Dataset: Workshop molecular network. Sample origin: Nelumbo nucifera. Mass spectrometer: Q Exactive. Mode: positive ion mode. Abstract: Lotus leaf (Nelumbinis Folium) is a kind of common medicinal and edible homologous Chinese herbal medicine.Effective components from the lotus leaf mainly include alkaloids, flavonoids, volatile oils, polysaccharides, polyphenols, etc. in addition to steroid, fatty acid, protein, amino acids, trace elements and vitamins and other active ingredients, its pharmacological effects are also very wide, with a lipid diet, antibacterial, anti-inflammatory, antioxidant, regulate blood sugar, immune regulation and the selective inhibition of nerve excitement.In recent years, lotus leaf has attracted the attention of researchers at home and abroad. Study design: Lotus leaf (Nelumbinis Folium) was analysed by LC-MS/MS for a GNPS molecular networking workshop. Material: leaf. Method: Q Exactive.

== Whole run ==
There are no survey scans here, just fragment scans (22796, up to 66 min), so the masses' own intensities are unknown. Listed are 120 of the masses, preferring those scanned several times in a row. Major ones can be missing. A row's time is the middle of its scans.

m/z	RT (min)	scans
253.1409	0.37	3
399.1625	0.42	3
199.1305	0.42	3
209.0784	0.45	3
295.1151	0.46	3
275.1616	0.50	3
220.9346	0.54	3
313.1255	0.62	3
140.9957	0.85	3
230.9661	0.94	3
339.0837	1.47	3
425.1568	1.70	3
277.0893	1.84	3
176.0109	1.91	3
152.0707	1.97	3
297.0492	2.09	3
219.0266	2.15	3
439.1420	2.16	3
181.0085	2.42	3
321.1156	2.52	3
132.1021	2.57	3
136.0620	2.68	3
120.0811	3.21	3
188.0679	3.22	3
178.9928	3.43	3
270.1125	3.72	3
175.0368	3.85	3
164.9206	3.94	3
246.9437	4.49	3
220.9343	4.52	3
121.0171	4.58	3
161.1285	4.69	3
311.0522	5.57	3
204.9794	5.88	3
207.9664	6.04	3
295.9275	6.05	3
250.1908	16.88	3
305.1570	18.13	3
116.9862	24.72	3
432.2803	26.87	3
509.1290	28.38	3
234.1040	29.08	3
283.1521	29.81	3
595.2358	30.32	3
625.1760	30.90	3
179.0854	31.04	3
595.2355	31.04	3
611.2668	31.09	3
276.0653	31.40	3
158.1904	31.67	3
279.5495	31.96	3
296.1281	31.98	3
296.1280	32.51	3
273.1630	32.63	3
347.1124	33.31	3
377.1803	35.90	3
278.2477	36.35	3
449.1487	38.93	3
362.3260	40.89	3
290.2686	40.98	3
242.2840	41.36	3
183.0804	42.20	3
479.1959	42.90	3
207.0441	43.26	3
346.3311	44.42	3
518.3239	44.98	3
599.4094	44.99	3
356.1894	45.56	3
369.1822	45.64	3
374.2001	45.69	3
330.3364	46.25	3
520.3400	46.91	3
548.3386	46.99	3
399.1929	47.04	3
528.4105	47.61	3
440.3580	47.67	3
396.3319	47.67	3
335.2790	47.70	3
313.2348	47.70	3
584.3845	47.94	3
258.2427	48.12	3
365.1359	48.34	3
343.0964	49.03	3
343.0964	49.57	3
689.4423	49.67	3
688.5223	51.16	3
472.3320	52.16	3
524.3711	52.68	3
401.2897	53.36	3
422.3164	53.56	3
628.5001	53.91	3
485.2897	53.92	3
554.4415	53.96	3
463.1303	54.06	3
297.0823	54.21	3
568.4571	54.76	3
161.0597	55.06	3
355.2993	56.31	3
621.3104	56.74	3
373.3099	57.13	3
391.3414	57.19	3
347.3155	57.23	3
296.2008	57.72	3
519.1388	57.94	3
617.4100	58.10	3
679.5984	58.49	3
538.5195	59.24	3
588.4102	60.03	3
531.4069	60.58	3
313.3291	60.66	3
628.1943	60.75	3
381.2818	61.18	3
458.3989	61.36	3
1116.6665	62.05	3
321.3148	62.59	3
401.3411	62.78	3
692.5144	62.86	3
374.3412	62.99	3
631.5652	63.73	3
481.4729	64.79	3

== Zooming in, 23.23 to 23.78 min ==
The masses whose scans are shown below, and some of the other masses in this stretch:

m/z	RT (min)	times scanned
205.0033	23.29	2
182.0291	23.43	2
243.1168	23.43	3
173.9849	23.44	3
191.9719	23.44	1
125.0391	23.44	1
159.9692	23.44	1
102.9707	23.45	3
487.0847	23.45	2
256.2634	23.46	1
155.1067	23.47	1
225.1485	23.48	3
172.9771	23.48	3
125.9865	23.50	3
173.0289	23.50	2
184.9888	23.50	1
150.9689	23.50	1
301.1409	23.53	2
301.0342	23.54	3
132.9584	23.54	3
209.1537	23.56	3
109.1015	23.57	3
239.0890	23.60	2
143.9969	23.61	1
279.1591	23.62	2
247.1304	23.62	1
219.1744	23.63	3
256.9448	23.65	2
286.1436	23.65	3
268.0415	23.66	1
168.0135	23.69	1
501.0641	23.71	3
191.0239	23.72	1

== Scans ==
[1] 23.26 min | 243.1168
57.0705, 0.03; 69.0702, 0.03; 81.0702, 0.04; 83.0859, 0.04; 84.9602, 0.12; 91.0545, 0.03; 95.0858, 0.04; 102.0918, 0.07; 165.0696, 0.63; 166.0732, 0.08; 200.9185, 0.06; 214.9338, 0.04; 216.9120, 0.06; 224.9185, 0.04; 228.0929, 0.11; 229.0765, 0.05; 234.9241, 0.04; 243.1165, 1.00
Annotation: [M+H-H2O]+ of C19H16O; best candidate, uncertain: Triphenylmethanol, OC(c1ccccc1)(c1ccccc1)c1ccccc1. Estimated probability 0.56.
Assigned peaks: 243.1165 C19H15+ (precursor); 228.0929 C18H12+•; 165.0696 C13H9+ (loss of C6H6); 91.0545 C7H7+
Candidates, with the chance of each: 0.56 Triphenylmethanol, OC(c1ccccc1)(c1ccccc1)c1ccccc1 as [M+H-H2O]+; 0.03 9-phenyl-9H-fluorene, c1ccc(C2c3ccccc3-c3ccccc32)cc1 as [M+H]+; 0.41 not listed

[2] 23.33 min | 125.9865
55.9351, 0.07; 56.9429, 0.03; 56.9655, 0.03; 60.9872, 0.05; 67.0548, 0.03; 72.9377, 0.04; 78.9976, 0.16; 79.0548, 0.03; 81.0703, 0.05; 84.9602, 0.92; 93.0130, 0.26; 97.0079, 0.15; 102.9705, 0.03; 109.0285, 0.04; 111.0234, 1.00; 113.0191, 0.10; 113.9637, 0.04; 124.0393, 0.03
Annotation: Probably not a sample metabolite as such: calcium adduct ion, CaC3H4NO2+. Estimated probability 0.60.

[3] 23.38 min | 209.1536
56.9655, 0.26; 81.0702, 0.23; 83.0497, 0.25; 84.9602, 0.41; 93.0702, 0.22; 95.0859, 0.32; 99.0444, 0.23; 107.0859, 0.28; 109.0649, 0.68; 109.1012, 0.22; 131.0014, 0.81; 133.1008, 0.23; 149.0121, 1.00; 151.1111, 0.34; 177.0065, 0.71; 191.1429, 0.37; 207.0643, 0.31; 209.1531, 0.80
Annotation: Likely formula C13H20O2 ([M+H]+, ion C13H21O2+). Estimated probability 0.73.
Assigned peaks: 209.1531 C13H21O2+ (precursor); 191.1429 C13H19O+ (loss of H2O); 151.1111 C10H15O+ (loss of C3H6O); 133.1008 C10H13+ (loss of C3H8O2); 109.1012 C8H13+; 109.0649 C7H9O+; 107.0859 C8H11+; 99.0444 C5H7O2+; 95.0859 C7H11+; 93.0702 C7H9+; 83.0497 C5H7O+; 81.0702 C6H9+

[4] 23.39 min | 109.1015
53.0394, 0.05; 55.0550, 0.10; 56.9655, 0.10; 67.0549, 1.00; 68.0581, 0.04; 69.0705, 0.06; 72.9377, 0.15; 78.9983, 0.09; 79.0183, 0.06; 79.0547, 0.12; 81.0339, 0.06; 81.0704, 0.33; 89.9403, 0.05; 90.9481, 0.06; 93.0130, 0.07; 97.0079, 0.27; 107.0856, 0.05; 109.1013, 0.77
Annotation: Tentative composition C8H13+. Estimated probability 0.70.
Assigned peaks: 109.1013 C8H13+ (precursor); 81.0704 C6H9+ (loss of C2H4); 79.0547 C6H7+ (loss of C2H6); 69.0705 C5H9+ (loss of C3H4); 67.0549 C5H7+ (loss of C3H6); 55.0550 C4H7+ (loss of C4H6); 53.0394 C4H5+ (loss of C4H8)

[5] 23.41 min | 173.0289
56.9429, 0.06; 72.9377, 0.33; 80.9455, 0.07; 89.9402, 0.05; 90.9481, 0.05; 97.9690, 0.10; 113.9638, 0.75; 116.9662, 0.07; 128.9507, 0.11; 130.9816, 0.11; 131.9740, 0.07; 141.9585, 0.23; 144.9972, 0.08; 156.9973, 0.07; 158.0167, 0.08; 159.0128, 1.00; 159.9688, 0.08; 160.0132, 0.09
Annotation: Reads as inorganic or metal-containing ion. Estimated probability 0.80.

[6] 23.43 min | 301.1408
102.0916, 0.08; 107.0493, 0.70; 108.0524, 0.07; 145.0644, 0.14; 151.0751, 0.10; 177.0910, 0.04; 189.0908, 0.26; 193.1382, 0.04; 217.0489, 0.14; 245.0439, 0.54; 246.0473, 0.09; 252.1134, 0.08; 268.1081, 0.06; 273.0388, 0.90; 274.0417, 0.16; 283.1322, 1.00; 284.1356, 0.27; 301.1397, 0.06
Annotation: By mass alone: 107.0493 C7H7O+, 102.0916 C5H12NO+. Formula: undetermined. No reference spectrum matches.

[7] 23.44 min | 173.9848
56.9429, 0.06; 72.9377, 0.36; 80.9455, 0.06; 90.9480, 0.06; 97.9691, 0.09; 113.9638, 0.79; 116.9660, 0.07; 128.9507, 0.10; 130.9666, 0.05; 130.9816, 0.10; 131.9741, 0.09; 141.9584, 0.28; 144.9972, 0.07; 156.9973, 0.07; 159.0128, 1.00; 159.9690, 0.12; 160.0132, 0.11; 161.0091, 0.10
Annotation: Reads as inorganic or metal-containing ion. Estimated probability 0.80.

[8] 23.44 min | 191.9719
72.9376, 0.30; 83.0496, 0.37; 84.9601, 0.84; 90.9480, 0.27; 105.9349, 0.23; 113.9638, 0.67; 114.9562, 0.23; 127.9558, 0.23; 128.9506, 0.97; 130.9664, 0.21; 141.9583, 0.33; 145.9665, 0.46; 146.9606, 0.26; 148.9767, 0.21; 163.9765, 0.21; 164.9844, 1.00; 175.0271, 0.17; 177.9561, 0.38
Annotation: Reads as inorganic or metal-containing ion. Estimated probability 0.80.

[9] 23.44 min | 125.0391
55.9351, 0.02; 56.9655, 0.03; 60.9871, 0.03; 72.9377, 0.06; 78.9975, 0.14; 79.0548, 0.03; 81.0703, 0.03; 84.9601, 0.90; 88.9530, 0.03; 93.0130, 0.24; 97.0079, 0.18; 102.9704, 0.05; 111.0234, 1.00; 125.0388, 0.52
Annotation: Mass differences fit C2H4 to 97.0079, CH4O to 93.0130, C2H6O to 78.9975. Formula: undetermined. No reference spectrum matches.

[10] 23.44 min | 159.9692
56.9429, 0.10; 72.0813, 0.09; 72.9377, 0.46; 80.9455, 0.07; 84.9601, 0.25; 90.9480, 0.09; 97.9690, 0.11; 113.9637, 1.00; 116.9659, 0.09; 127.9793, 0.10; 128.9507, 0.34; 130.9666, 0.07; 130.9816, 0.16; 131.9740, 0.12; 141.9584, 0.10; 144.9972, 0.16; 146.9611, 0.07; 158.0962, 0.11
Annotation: Reads as inorganic or metal-containing ion. Estimated probability 0.80.

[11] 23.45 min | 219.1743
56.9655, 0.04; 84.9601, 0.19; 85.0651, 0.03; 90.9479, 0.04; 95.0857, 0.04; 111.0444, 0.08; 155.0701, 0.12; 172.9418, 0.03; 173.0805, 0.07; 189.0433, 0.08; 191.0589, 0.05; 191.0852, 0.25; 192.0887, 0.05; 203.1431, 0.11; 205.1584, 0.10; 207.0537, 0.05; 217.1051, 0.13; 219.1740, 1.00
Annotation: By mass alone: 95.0857 C7H11+, 85.0651 C5H9O+. Formula: undetermined. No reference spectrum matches.

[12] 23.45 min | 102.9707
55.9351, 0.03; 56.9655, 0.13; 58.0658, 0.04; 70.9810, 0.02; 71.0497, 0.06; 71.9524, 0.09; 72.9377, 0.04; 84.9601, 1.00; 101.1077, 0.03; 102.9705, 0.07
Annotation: Reads as inorganic or metal-containing ion. Estimated probability 0.80.

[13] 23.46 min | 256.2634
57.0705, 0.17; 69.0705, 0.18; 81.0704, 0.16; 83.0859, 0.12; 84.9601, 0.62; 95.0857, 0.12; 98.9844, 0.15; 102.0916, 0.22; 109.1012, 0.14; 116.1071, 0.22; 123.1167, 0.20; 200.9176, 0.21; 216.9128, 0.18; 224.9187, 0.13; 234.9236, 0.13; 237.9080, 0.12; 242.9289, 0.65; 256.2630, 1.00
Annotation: Composition C16H34NO+; not identified further.

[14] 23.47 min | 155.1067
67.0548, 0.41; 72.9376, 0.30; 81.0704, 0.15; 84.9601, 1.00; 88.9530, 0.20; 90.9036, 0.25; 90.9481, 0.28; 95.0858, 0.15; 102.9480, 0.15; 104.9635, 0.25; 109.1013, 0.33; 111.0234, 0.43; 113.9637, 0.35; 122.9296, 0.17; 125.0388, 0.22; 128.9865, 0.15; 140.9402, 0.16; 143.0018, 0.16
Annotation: Likely formula C9H14O2 ([M+H]+, ion C9H15O2+). Some main peaks are unassigned, so the spectrum may be mixed.

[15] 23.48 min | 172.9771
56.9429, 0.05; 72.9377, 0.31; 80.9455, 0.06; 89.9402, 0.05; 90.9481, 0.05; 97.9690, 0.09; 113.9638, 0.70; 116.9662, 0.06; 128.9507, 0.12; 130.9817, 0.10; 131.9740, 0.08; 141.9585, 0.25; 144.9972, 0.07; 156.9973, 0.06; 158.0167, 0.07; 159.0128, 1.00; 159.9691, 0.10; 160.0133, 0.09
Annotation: Reads as inorganic or metal-containing ion. Estimated probability 0.80.

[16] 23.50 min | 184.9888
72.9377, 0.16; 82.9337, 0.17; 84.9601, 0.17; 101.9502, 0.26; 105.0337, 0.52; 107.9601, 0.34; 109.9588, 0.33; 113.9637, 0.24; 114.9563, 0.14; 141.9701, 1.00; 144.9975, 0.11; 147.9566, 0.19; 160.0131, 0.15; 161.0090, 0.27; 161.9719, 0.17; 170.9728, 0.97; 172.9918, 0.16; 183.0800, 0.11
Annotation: Reads as inorganic or metal-containing ion. Estimated probability 0.80.

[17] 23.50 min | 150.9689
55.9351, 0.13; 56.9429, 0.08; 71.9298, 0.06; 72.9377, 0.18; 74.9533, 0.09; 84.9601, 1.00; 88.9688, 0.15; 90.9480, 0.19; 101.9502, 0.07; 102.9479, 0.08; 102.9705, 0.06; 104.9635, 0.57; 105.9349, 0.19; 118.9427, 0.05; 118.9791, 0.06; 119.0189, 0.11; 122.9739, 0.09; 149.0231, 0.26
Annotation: Reads as inorganic or metal-containing ion. Estimated probability 0.80.

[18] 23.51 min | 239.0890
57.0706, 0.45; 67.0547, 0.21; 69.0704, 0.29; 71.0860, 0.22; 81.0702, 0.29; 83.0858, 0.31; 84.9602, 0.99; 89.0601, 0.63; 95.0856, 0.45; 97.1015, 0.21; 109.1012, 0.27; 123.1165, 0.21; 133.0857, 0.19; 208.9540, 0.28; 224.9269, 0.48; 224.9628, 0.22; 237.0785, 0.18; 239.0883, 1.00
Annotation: Tentative composition C10H16NaO5+. The call may need more than this one scan. Estimated probability 0.75.
Assigned peaks: 239.0883 C10H16NaO5+ (precursor); 133.0857 C6H13O3+; 109.1012 C8H13+; 97.1015 C7H13+; 95.0856 C7H11+; 89.0601 C4H9O2+; 83.0858 C6H11+; 81.0702 C6H9+; 71.0860 C5H11+; 69.0704 C5H9+; 67.0547 C5H7+; 57.0706 C4H9+

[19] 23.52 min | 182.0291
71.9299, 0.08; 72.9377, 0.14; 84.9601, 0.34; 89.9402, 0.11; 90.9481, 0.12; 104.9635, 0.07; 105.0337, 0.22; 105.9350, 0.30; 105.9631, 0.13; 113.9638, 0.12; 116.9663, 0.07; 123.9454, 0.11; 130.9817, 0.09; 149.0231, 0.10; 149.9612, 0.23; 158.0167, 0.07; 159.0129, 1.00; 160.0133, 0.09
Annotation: Reads as inorganic or metal-containing ion. Estimated probability 0.80.

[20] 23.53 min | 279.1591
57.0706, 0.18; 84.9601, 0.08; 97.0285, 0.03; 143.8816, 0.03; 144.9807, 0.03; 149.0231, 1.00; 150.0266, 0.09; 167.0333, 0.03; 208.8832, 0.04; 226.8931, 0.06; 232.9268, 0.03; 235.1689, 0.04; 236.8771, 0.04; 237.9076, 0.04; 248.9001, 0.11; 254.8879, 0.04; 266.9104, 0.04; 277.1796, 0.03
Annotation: Likely formula C16H22O4 ([M+H]+, ion C16H23O4+). Estimated probability 0.74. Likely class: Benzene and substituted derivatives.
Assigned peaks: 235.1689 C15H23O2+ (loss of CO2); 149.0231 C8H5O3+; 57.0706 C4H9+
Candidates for C16H22O4 [M+H]+, with the chance of each: 0.12 Octyl hydrogen phthalate, CCCCCCCCOC(=O)c1ccccc1C(=O)O; 0.08 Diisobutyl phthalate, CC(C)COC(=O)c1ccccc1C(=O)OCC(C)C; 0.07 MEHP, CCCCC(CC)COC(=O)c1ccccc1C(=O)O; 0.05 Dibutyl phthalate, CCCCOC(=O)c1ccccc1C(=O)OCCCC; 0.68 not listed

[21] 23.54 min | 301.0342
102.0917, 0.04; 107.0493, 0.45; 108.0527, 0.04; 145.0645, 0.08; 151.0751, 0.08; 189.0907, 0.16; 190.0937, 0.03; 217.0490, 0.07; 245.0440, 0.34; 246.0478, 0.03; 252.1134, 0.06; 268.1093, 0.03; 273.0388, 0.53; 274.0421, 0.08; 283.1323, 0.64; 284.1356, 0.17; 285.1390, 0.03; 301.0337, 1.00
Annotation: Likely formula C15H8O7 ([M+H]+, ion C15H9O7+).

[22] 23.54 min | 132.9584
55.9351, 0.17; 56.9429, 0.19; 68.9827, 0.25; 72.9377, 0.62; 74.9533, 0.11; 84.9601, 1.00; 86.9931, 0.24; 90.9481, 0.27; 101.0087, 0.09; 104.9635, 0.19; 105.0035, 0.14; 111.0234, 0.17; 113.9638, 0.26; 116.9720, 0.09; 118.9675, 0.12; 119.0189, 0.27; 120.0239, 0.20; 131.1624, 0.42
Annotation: Reads as inorganic or metal-containing ion. Estimated probability 0.80.

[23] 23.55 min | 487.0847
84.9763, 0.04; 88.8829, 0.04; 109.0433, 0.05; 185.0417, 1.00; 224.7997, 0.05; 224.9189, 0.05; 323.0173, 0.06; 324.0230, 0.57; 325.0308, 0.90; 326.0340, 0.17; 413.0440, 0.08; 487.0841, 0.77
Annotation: [M+Na]+ of C21H20O12: Hyperoside, O=c1c(OC2OC(CO)C(O)C(O)C2O)c(-c2ccc(O)c(O)c2)oc2cc(O)cc(O)c12, or an isomer much like it.

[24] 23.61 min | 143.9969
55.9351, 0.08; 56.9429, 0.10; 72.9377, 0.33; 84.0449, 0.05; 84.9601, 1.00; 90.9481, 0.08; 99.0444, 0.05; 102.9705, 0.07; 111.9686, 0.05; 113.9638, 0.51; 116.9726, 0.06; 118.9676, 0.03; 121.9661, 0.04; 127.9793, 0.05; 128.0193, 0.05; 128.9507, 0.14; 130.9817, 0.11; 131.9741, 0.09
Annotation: Reads as inorganic or metal-containing ion. Estimated probability 0.80.

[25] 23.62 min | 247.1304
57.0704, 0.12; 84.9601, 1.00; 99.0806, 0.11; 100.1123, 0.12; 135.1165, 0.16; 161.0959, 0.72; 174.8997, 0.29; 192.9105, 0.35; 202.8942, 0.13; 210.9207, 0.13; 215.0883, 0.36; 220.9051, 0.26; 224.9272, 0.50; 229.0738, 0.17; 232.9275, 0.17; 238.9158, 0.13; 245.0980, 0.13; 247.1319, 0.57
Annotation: Composition C13H20NaO3+; not identified further. This ion alone may not settle the call. Some main peaks are unassigned, so the spectrum may be mixed.

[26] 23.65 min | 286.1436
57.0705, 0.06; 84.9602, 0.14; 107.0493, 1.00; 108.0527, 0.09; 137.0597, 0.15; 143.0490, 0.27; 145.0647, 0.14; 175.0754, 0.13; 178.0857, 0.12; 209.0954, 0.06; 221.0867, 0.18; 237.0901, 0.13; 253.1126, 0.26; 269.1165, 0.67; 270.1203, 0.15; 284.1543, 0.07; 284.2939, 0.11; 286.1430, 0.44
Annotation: Likely formula C17H19NO3 ([M+H]+, ion C17H20NO3+). Estimated probability 0.99. Likely class: Isoquinolines and derivatives.
Assigned peaks: 286.1430 C17H20NO3+ (precursor); 269.1165 C17H17O3+ (loss of NH3); 209.0954 C15H13O+ (loss of C2H7NO2); 178.0857 C10H12NO2+; 175.0754 C11H11O2+; 145.0647 C10H9O+; 143.0490 C10H7O+; 137.0597 C8H9O2+; 107.0493 C7H7O+; 57.0705 C4H9+
Candidates for C17H19NO3 [M+H]+, with the chance of each: 0.21 COc1cc2c(cc1O)CCNC2Cc1ccc(O)cc1; 0.20 Coclaurine, COc1cc2c(cc1O)C(Cc1ccc(O)cc1)NCC2; 0.59 not listed

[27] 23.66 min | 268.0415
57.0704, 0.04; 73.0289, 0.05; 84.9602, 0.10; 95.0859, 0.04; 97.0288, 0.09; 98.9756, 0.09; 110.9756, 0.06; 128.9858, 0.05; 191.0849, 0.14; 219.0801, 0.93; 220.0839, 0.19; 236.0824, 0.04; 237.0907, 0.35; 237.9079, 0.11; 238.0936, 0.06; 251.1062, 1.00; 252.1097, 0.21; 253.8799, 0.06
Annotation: Probably not a sample metabolite as such: calcium adduct ion, CaC11H15NO2Cl+. Estimated probability 0.60.

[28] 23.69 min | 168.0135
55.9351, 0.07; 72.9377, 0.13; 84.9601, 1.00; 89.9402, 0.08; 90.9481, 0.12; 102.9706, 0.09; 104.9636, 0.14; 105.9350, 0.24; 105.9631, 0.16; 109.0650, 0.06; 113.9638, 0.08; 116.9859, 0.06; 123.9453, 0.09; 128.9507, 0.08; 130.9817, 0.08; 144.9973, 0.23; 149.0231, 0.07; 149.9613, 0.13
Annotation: Reads as inorganic or metal-containing ion. Estimated probability 0.65.

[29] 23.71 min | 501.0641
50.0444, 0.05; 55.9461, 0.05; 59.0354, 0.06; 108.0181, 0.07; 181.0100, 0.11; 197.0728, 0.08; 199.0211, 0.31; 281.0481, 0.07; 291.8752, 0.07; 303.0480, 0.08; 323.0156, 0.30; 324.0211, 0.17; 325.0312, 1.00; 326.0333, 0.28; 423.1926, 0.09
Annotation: Likely Quercetin-3-O-glucuronide, O=C(O)C1OC(Oc2c(-c3ccc(O)c(O)c3)oc3cc(O)cc(O)c3c2=O)C(O)C(O)C1O or a close isomer (C21H18O13, [M+Na]+). Estimated probability 0.72. Likely class: Flavonoids.
Assigned peaks: 325.0312 C15H10NaO7+; 323.0156 C15H8NaO7+; 303.0480 C13H12NaO7+; 199.0211 C6H8NaO6+; 181.0100 C6H6NaO5+

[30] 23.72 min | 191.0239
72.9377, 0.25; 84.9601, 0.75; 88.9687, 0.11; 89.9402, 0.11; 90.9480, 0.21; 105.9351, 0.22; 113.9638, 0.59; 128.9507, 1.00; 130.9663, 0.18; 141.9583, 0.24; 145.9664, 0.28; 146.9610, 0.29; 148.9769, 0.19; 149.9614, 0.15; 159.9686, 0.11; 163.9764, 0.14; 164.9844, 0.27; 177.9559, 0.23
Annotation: Reads as inorganic or metal-containing ion. Estimated probability 0.80.

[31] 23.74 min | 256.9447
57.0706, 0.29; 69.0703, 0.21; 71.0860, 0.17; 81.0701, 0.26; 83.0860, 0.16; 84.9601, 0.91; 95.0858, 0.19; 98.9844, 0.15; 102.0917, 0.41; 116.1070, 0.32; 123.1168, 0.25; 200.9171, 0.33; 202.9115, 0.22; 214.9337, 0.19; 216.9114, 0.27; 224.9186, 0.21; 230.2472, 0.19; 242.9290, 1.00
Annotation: Mass differences fit CH4O to 224.9186, C2H2O to 214.9337. Formula: undetermined. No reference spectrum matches.

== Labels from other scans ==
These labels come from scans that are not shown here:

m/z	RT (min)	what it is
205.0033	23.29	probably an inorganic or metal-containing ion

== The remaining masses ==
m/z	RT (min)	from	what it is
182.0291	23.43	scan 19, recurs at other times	probably an inorganic or metal-containing ion (perhaps background, or a peak's tail)
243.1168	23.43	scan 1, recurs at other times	tentatively Triphenylmethanol, C19H16O [M+H-H2O]+ (perhaps background, or a peak's tail)
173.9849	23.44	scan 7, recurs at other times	probably an inorganic or metal-containing ion (perhaps background, or a peak's tail)
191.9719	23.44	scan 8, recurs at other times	probably an inorganic or metal-containing ion (perhaps background, or a peak's tail)
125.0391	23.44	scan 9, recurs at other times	not assigned (perhaps background, or a peak's tail)
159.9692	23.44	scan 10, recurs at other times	probably an inorganic or metal-containing ion (perhaps background, or a peak's tail)
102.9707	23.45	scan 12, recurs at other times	probably an inorganic or metal-containing ion (perhaps background, or a peak's tail)
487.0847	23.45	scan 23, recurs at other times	likely Hyperoside or an isomer, C21H20O12 [M+Na]+ (perhaps background, or a peak's tail)
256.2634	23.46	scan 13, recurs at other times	probably C16H34NO+ (perhaps background, or a peak's tail)
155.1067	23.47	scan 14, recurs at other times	probably C9H14O2 [M+H]+ (the spectrum may be mixed) (perhaps background, or a peak's tail)
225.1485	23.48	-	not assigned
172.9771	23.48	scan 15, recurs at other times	probably an inorganic or metal-containing ion (perhaps background, or a peak's tail)
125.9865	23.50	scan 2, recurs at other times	probably a calcium adduct ion (perhaps background, or a peak's tail)
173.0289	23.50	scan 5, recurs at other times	probably an inorganic or metal-containing ion (perhaps background, or a peak's tail)
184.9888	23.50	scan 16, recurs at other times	probably an inorganic or metal-containing ion (perhaps background, or a peak's tail)
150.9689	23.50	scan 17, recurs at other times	probably an inorganic or metal-containing ion (perhaps background, or a peak's tail)
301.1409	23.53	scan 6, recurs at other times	not assigned (perhaps background, or a peak's tail)
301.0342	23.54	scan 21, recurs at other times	probably C15H8O7 [M+H]+ (perhaps background, or a peak's tail)
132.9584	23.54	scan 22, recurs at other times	probably an inorganic or metal-containing ion (perhaps background, or a peak's tail)
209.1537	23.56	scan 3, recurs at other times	probably C13H20O2 [M+H]+ (perhaps background, or a peak's tail)
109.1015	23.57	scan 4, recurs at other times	tentatively C8H13+ (perhaps background, or a peak's tail)
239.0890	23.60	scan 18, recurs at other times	tentatively C10H16NaO5+ (perhaps background, or a peak's tail)
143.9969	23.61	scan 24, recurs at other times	probably an inorganic or metal-containing ion (perhaps background, or a peak's tail)
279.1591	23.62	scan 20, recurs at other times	probably C16H22O4 [M+H]+ (perhaps background, or a peak's tail)
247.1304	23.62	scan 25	probably C13H20NaO3+ (the spectrum may be mixed)
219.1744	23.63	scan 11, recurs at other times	not assigned (perhaps background, or a peak's tail)
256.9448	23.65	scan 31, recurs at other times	not assigned (perhaps background, or a peak's tail)
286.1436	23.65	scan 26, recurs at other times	probably C17H19NO3 [M+H]+ (perhaps background, or a peak's tail)
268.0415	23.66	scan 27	probably a calcium adduct ion
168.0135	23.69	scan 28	probably an inorganic or metal-containing ion
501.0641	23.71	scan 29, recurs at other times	likely Quercetin-3-O-glucuronide or an isomer, C21H18O13 [M+Na]+ (perhaps background, or a peak's tail)
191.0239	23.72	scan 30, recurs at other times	probably an inorganic or metal-containing ion (perhaps background, or a peak's tail)